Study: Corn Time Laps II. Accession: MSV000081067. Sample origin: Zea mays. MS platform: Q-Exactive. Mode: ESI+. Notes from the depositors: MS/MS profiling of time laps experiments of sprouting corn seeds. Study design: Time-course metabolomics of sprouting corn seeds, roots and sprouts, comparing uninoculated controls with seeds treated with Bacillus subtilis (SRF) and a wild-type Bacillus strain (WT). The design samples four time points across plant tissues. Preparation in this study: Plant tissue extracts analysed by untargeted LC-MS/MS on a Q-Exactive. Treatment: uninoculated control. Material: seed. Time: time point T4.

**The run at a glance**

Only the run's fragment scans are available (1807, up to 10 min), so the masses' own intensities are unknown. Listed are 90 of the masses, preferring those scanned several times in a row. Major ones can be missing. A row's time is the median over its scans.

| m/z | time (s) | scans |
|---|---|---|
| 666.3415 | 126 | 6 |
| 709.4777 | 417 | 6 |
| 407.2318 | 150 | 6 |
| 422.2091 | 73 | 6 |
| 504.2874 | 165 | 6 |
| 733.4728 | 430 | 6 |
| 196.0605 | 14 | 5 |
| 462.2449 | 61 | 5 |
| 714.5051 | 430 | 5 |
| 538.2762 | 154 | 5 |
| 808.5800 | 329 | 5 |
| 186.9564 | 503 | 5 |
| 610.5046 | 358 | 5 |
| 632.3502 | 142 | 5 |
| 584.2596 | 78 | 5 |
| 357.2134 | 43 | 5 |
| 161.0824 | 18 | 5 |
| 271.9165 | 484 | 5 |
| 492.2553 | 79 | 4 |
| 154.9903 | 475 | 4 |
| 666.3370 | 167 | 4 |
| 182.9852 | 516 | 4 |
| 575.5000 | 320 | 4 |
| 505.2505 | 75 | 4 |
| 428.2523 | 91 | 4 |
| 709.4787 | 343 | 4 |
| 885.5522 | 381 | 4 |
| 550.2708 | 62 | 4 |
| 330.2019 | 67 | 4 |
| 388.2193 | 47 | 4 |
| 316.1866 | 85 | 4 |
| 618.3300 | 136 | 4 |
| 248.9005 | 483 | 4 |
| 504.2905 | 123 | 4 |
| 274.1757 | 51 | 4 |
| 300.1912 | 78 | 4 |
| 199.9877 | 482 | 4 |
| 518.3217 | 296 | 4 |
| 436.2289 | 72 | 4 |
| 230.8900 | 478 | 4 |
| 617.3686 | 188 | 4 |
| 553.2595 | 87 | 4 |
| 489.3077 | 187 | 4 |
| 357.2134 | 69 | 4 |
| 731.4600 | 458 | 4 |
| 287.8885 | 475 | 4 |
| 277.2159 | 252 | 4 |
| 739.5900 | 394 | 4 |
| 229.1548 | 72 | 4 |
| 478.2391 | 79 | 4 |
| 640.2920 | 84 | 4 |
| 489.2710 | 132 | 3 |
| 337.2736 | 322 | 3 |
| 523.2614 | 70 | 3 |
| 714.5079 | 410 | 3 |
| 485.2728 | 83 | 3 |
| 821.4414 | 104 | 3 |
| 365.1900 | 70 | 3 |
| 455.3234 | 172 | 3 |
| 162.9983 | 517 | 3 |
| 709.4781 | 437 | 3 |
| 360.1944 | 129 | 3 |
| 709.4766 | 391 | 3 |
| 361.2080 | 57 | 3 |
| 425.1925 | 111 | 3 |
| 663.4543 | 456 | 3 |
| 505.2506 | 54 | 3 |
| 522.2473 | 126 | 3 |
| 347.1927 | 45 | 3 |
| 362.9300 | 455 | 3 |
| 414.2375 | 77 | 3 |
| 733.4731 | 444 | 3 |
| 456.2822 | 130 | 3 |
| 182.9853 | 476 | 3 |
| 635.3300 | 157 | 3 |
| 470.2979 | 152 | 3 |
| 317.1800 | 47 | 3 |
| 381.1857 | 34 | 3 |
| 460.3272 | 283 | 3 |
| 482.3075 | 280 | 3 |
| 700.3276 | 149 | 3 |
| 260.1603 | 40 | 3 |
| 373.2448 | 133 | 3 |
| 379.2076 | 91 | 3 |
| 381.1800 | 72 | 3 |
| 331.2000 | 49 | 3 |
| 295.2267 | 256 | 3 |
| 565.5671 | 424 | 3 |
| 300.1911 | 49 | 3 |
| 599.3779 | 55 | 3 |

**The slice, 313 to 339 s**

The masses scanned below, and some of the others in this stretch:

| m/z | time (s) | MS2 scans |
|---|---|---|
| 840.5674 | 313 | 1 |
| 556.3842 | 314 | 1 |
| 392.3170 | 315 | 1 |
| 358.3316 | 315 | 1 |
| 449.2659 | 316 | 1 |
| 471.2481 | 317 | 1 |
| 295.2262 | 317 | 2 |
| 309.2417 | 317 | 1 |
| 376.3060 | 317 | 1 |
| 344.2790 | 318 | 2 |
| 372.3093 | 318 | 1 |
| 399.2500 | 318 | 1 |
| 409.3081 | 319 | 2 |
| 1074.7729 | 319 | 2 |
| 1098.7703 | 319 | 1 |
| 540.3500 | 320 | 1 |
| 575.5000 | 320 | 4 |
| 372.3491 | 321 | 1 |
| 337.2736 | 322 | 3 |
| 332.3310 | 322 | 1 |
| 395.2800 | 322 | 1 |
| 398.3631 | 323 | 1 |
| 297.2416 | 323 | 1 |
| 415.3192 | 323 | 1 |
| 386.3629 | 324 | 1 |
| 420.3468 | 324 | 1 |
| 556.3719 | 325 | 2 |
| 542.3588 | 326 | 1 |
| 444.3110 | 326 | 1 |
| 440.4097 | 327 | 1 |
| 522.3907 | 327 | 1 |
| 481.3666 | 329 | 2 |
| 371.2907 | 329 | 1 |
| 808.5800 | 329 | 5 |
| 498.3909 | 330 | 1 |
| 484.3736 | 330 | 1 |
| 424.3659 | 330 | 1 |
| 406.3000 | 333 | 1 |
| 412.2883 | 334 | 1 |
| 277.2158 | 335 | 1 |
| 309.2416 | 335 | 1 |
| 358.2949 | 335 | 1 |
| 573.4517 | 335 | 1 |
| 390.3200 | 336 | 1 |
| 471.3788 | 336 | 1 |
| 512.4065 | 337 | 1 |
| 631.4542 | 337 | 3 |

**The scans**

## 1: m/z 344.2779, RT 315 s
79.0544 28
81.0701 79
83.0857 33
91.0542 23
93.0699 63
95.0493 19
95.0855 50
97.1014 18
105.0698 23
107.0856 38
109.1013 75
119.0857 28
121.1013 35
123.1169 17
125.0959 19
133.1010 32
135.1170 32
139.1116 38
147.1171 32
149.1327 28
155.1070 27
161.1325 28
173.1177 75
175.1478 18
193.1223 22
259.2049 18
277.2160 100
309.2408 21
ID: C19H38NO4+; most likely C19H34O4 as [M+NH4]+. No structure assigned. A better scan would help confirm this.
Assigned peaks:
309.2408 C19H33O3+ (H2O + NH3 lost)
277.2160 C18H29O2+
259.2049 C18H27O+
175.1478 C13H19+
173.1177 C9H17O3+ (C10H21NO lost)
161.1325 C12H17+
155.1070 C9H15O2+ (C10H23NO2 lost)
149.1327 C11H17+
147.1171 C11H15+
139.1116 C9H15O+
135.1170 C10H15+
133.1010 C10H13+
125.0959 C8H13O+
123.1169 C9H15+
121.1013 C9H13+
119.0857 C9H11+
109.1013 C8H13+
107.0856 C8H11+
105.0698 C8H9+
97.1014 C7H13+
95.0855 C7H11+
95.0493 C6H7O+
93.0699 C7H9+
91.0542 C7H7+
83.0857 C6H11+
81.0701 C6H9+
79.0544 C6H7+

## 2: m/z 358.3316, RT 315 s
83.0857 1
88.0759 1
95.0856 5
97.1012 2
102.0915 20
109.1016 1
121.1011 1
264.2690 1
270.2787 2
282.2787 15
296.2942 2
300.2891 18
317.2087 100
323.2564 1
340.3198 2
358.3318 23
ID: Ion formula C21H44NO3+; adduct and structure open. A better scan would help confirm this. Some main peaks are unassigned, so the spectrum may be mixed.

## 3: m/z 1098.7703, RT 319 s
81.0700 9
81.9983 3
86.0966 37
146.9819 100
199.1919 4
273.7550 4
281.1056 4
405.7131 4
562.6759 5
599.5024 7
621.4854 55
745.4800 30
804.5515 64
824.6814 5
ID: By mass alone: 86.0966 C5H12N+, 81.0700 C6H9+. Often a marker: 86.0966 (leucine or isoleucine immonium); isomers are possible. No confident formula. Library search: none.

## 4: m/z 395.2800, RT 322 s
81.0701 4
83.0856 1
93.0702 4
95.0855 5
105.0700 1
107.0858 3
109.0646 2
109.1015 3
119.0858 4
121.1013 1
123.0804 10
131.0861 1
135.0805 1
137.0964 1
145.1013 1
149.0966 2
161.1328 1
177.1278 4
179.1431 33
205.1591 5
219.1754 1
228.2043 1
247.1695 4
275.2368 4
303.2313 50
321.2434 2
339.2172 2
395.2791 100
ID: C23H39O5+; most likely C23H38O5 as [M+H]+. No structure assigned.
Assigned peaks:
395.2791 C23H39O5+ precursor
303.2313 C20H31O2+ (C3H8O3 lost)
275.2368 C19H31O+ (C4H8O4 lost)
247.1695 C16H23O2+ (C7H16O3 lost)
205.1591 C14H21O+ (C9H18O4 lost)
179.1431 C12H19O+
177.1278 C12H17O+
123.0804 C8H11O+
119.0858 C9H11+
109.1015 C8H13+
107.0858 C8H11+
95.0855 C7H11+
93.0702 C7H9+
81.0701 C6H9+
Candidates for C23H38O5 [M+H]+, with the chance of each:
CCCCCc1oc(C=CCCCCCCC(=O)OCC(O)CO)c(C)c1C (in silico) 0.12
none of these 0.88

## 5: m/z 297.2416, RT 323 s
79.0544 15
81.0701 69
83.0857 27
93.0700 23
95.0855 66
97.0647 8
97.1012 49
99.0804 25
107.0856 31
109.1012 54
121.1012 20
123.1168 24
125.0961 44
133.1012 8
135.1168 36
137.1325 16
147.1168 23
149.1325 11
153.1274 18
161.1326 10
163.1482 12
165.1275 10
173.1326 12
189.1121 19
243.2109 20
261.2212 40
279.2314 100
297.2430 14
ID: Ion formula C18H33O3+; adduct and structure open.
Assigned peaks:
297.2430 C18H33O3+ precursor
279.2314 C18H31O2+ (H2O lost)
261.2212 C18H29O+ (2 H2O lost)
243.2109 C18H27+ (3 H2O lost)
165.1275 C11H17O+ (C7H16O2 lost)
163.1482 C12H19+ (C6H14O3 lost)
161.1326 C12H17+
153.1274 C10H17O+ (C8H16O2 lost)
149.1325 C11H17+ (C7H16O3 lost)
147.1168 C11H15+
137.1325 C10H17+ (C8H16O3 lost)
135.1168 C10H15+ (C8H18O3 lost)
133.1012 C10H13+
125.0961 C8H13O+ (C10H20O2 lost)
123.1168 C9H15+ (C9H18O3 lost)
121.1012 C9H13+ (C9H20O3 lost)
109.1012 C8H13+ (C10H20O3 lost)
107.0856 C8H11+ (C10H22O3 lost)
99.0804 C6H11O+ (C12H22O2 lost)
97.1012 C7H13+
97.0647 C6H9O+
95.0855 C7H11+
93.0700 C7H9+
83.0857 C6H11+
81.0701 C6H9+
79.0544 C6H7+

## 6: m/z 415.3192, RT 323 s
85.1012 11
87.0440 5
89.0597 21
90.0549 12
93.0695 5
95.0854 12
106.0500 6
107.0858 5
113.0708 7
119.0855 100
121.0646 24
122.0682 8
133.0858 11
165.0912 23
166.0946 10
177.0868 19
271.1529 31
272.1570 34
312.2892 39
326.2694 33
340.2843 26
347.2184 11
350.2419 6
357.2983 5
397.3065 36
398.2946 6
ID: By mass alone: 119.0855 C9H11+, 113.0708 C5H9N2O+, 107.0858 C8H11+, 106.0500 C3H8NO3+, 95.0854 C7H11+, 90.0549 C3H8NO2+, 89.0597 C4H9O2+, 87.0440 C4H7O2+, 85.1012 C6H13+. Often a marker: 89.0597 (polyethylene glycol unit); isomers are possible. No confident formula. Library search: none.

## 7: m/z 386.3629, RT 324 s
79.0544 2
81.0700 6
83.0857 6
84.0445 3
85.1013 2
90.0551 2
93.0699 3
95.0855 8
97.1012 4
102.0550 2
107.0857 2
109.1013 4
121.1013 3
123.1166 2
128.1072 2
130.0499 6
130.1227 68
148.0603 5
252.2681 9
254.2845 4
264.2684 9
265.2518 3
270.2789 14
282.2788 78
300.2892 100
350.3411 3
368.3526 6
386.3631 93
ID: C23H48NO3+; most likely C23H47NO3 as [M+H]+. No structure assigned.
Assigned peaks:
386.3631 C23H48NO3+ precursor
368.3526 C23H46NO2+ (H2O lost)
300.2892 C18H38NO2+ (C5H10O lost)
282.2788 C18H36NO+ (C5H12O2 lost)
270.2789 C17H36NO+ (C6H12O2 lost)
254.2845 C17H36N+ (C6H12O3 lost)
252.2681 C17H34N+ (C6H14O3 lost)
130.1227 C7H16NO+
109.1013 C8H13+
97.1012 C7H13+
95.0855 C7H11+
83.0857 C6H11+
81.0700 C6H9+

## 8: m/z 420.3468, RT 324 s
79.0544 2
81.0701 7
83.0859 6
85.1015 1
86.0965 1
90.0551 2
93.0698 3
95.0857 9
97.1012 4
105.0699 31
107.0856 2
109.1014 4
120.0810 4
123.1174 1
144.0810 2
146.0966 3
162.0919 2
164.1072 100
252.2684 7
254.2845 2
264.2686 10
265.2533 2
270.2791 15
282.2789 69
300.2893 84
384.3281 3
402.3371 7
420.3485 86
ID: C26H46NO3+; most likely C26H45NO3 as [M+H]+. No structure assigned.
Assigned peaks:
420.3485 C26H46NO3+ precursor
402.3371 C26H44NO2+ (H2O lost)
300.2893 C18H38NO2+ (C8H8O lost)
282.2789 C18H36NO+ (C8H10O2 lost)
270.2791 C17H36NO+ (C9H10O2 lost)
264.2686 C18H34N+ (C8H12O3 lost)
252.2684 C17H34N+ (C9H12O3 lost)
164.1072 C10H14NO+
105.0699 C8H9+
95.0857 C7H11+
83.0859 C6H11+
81.0701 C6H9+

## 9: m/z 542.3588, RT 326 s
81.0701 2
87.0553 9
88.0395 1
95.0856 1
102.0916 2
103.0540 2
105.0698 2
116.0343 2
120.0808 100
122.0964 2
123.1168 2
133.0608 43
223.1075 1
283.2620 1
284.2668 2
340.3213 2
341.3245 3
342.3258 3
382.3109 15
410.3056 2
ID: C31H48N3O5+; most likely C31H47N3O5 as [M+H]+. No structure assigned. Class: Carboxylic acids and derivatives.
Assigned peaks:
382.3109 C26H40NO+ (C5H8N2O4 lost)
133.0608 C4H9N2O3+
120.0808 C8H10N+
87.0553 C3H7N2O+
Candidates for C31H47N3O5 [M+H]+, with the chance of each:
CCCCCC=CCC=CCCCCCCCC(=O)NC(Cc1ccccc1)C(=O)NC(CC(N)=O)C(=O)O (in silico) 0.16
CCCCCC=CCC=CCCCCCCCC(=O)NC(CC(N)=O)C(=O)NC(Cc1ccccc1)C(=O)O (in silico) 0.05
none of these 0.79

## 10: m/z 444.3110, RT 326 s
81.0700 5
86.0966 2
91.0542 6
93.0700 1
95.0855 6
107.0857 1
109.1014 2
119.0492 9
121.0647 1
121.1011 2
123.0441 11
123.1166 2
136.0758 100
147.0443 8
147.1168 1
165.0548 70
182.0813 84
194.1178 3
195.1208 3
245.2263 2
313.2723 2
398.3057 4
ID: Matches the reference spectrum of FA 18:2 amide of tyrosine: C27H41NO4, ion [M+H]+. Double-bond position and branching are not determined.
Assigned peaks:
182.0813 C9H12NO3+
165.0548 C9H9O3+
147.1168 C11H15+
147.0443 C9H7O2+
136.0758 C8H10NO+
123.1166 C9H15+
123.0441 C7H7O2+
121.1011 C9H13+
121.0647 C8H9O+
119.0492 C8H7O+
109.1014 C8H13+
107.0857 C8H11+
95.0855 C7H11+
93.0700 C7H9+
91.0542 C7H7+
81.0700 C6H9+

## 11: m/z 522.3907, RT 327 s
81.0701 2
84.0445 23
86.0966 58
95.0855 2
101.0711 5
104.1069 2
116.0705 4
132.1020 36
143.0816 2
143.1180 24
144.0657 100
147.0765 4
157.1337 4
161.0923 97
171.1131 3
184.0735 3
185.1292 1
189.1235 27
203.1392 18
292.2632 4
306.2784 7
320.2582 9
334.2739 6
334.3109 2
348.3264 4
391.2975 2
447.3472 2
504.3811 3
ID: C29H52N3O5+; most likely C29H51N3O5 as [M+H]+. No structure assigned.
Assigned peaks:
334.2739 C21H36NO2+ (C8H16N2O3 lost)
320.2582 C20H34NO2+
306.2784 C20H36NO+
292.2632 C19H34NO+
203.1392 C9H19N2O3+
189.1235 C8H17N2O3+
161.0923 C6H13N2O3+
144.0657 C6H10NO3+
143.1180 C7H15N2O+
132.1020 C6H14NO2+
101.0711 C4H9N2O+
86.0966 C5H12N+
84.0445 C4H6NO+

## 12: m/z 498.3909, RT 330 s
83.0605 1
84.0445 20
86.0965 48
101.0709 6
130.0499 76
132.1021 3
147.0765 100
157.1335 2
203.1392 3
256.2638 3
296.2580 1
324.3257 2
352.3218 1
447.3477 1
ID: Ion formula C27H52N3O5+; adduct and structure open.
Assigned peaks:
147.0765 C5H11N2O3+
130.0499 C5H8NO3+
101.0709 C4H9N2O+
86.0965 C5H12N+
84.0445 C4H6NO+

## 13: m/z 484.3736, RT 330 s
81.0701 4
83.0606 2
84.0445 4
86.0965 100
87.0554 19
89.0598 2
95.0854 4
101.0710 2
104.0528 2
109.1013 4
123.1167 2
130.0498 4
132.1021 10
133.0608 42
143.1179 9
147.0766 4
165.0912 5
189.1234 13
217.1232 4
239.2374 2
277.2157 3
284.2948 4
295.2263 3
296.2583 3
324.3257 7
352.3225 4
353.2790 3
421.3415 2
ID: C26H50N3O5+; most likely C26H49N3O5 as [M+H]+. No structure assigned. A better scan would help confirm this.
Assigned peaks:
324.3257 C21H42NO+ (C5H8N2O4 lost)
189.1234 C8H17N2O3+
165.0912 C10H13O2+
143.1179 C7H15N2O+
133.0608 C4H9N2O3+
132.1021 C6H14NO2+
87.0554 C3H7N2O+
86.0965 C5H12N+
81.0701 C6H9+

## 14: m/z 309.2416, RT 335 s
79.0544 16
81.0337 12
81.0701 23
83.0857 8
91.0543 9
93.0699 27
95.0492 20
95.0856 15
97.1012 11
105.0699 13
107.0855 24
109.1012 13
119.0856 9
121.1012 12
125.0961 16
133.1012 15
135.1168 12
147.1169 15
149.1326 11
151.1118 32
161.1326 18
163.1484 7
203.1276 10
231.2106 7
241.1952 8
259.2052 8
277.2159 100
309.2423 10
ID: Ion formula C19H33O3+; adduct and structure open.
Assigned peaks:
309.2423 C19H33O3+ precursor
277.2159 C18H29O2+ (CH4O lost)
259.2052 C18H27O+
241.1952 C18H25+
231.2106 C17H27+ (C2H6O3 lost)
163.1484 C12H19+ (C7H14O3 lost)
161.1326 C12H17+ (C7H16O3 lost)
151.1118 C10H15O+ (C9H18O2 lost)
149.1326 C11H17+ (C8H16O3 lost)
147.1169 C11H15+ (C8H18O3 lost)
135.1168 C10H15+ (C9H18O3 lost)
133.1012 C10H13+ (C9H20O3 lost)
125.0961 C8H13O+ (C11H20O2 lost)
121.1012 C9H13+ (C10H20O3 lost)
119.0856 C9H11+ (C10H22O3 lost)
109.1012 C8H13+
107.0855 C8H11+
105.0699 C8H9+
97.1012 C7H13+
95.0856 C7H11+
95.0492 C6H7O+
93.0699 C7H9+
91.0543 C7H7+
83.0857 C6H11+
81.0701 C6H9+
81.0337 C5H5O+
79.0544 C6H7+

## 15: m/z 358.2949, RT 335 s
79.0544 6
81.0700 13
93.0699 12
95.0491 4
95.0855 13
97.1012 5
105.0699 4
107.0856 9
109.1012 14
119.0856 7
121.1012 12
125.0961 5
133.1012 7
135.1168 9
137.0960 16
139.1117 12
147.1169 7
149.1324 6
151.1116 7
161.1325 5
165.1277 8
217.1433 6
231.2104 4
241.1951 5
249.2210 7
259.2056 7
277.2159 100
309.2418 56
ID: Ion formula C20H40NO4+; adduct and structure open.
Assigned peaks:
309.2418 C19H33O3+
277.2159 C18H29O2+
259.2056 C18H27O+
249.2210 C17H29O+
241.1951 C18H25+
231.2104 C17H27+
217.1433 C11H21O4+ (C9H19N lost)
165.1277 C11H17O+
161.1325 C12H17+
151.1116 C10H15O+
149.1324 C11H17+
147.1169 C11H15+
139.1117 C9H15O+
137.0960 C9H13O+
135.1168 C10H15+
133.1012 C10H13+
125.0961 C8H13O+
121.1012 C9H13+
119.0856 C9H11+
109.1012 C8H13+
107.0856 C8H11+
105.0699 C8H9+
97.1012 C7H13+
95.0855 C7H11+
95.0491 C6H7O+
93.0699 C7H9+
81.0700 C6H9+
79.0544 C6H7+

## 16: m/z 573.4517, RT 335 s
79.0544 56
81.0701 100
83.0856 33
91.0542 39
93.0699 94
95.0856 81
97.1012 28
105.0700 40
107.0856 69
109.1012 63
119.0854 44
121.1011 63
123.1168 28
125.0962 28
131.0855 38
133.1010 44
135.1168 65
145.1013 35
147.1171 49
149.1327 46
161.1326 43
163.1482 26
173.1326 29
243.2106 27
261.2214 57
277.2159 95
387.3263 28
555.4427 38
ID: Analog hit: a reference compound | CC(=O)OC(C)(C)C1CCC(C)(C2CCC3(C)C2CCC2C4(C)CCC(O)C(C)(C)C4CCC23C)O1 | [M+H]+ | delta +70.0419 | +C4H6O. So [M+H]+ of C36H60O5. The formula is firmer than the structure.
Assigned peaks:
555.4427 C36H59O4+ (H2O lost)
277.2159 C18H29O2+
261.2214 C18H29O+
173.1326 C13H17+
163.1482 C12H19+
161.1326 C12H17+
149.1327 C11H17+
147.1171 C11H15+
145.1013 C11H13+
135.1168 C10H15+
133.1010 C10H13+
125.0962 C8H13O+
123.1168 C9H15+
121.1011 C9H13+
119.0854 C9H11+
109.1012 C8H13+
107.0856 C8H11+
105.0700 C8H9+
97.1012 C7H13+
95.0856 C7H11+
93.0699 C7H9+
91.0542 C7H7+
83.0856 C6H11+
81.0701 C6H9+

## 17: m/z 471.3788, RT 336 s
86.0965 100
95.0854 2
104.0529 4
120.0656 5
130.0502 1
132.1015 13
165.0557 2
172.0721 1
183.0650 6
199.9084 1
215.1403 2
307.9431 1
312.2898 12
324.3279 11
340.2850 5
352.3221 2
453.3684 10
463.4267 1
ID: C26H51N2O5+; most likely C26H50N2O5 as [M+H]+. No structure assigned.
Assigned peaks:
453.3684 C26H49N2O4+ (H2O lost)
340.2850 C20H38NO3+ (C6H13NO2 lost)
324.3279 C21H42NO+ (C5H9NO4 lost)
312.2898 C19H38NO2+ (C7H13NO3 lost)
183.0650 C9H11O4+
132.1015 C6H14NO2+
120.0656 C4H10NO3+
86.0965 C5H12N+

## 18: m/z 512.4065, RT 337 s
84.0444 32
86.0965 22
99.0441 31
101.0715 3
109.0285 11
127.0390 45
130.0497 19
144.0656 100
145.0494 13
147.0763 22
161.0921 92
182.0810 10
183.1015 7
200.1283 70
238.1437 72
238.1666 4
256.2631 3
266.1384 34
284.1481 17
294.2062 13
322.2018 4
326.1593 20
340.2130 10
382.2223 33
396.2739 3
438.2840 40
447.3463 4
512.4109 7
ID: Ion formula C28H54N3O5+; adduct and structure open. This ion alone may not settle the call.
Assigned peaks:
512.4109 C28H54N3O5+ precursor
340.2130 C18H30NO5+ (C10H24N2 lost)
294.2062 C17H28NO3+
284.1481 C14H22NO5+
266.1384 C14H20NO4+
238.1437 C13H20NO3+
200.1283 C10H18NO3+
183.1015 C10H15O3+
182.0810 C9H12NO3+
161.0921 C6H13N2O3+
147.0763 C5H11N2O3+
145.0494 C6H9O4+
144.0656 C6H10NO3+
130.0497 C5H8NO3+
127.0390 C6H7O3+
109.0285 C6H5O2+
99.0441 C5H7O2+
86.0965 C5H12N+
84.0444 C4H6NO+

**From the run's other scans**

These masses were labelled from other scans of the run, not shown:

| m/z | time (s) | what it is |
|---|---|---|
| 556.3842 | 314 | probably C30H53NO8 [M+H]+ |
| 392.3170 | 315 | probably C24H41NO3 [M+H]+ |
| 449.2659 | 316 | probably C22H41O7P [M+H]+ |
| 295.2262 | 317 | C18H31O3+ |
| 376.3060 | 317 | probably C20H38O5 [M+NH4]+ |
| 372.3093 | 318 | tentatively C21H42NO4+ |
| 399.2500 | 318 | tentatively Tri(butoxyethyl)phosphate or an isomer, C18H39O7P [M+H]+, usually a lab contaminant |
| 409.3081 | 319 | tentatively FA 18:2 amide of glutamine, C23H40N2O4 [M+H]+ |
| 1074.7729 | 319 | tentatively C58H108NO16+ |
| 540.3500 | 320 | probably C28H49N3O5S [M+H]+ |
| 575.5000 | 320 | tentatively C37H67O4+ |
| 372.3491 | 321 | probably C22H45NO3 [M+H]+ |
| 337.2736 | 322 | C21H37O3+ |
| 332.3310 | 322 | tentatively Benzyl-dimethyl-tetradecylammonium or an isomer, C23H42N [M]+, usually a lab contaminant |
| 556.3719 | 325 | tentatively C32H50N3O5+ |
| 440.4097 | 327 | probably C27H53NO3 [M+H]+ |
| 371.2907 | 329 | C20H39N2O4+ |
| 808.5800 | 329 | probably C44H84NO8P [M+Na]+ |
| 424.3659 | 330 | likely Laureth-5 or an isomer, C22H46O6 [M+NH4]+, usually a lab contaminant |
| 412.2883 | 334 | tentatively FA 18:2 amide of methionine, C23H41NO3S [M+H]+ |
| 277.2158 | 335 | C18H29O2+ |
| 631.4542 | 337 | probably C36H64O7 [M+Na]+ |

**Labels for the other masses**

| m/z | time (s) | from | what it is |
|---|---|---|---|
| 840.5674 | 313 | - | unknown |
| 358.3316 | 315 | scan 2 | probably C21H44NO3+ (the spectrum may be mixed) |
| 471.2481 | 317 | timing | probably [M+Na]+ of the molecule that gives 449.2659 (C22H41O7P) |
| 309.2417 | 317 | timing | probably [M+H-H2O]+ of the molecule that gives 344.2790 (C19H34O4) |
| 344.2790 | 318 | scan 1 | probably C19H34O4 [M+NH4]+ |
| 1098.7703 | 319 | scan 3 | unknown |
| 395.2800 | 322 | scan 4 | probably C23H38O5 [M+H]+ |
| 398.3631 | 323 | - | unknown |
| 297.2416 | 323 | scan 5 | C18H33O3+ |
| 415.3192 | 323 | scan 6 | unknown |
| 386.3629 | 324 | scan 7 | probably C23H47NO3 [M+H]+ |
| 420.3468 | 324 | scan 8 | probably C26H45NO3 [M+H]+ |
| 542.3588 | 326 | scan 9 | probably C31H47N3O5 [M+H]+ |
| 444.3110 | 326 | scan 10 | putatively FA 18:2 amide of tyrosine, C27H41NO4 [M+H]+ |
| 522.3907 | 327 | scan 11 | probably C29H51N3O5 [M+H]+ |
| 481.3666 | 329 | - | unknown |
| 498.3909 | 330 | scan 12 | C27H52N3O5+ |
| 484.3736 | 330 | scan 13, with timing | probably C26H49N3O5 [M+H]+, though it may just be [M+2Na-H]+ of the molecule that gives 440.4097 (C27H53NO3) |
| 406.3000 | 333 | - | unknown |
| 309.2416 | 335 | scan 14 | C19H33O3+ |
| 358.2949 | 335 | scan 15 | C20H40NO4+ |
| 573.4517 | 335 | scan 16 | probably C36H60O5 [M+H]+ |
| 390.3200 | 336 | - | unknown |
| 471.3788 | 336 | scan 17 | probably C26H50N2O5 [M+H]+ |
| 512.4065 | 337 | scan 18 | probably C28H54N3O5+ |

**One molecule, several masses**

- At 316 s, 2 masses probably come from one molecule, C22H41O7P: 449.2659 [M+H]+ and 471.2481 [M+Na]+.
- At 318 s, 2 masses probably come from one molecule, C19H34O4: 344.2790 [M+NH4]+ and 309.2417 [M+H-H2O]+.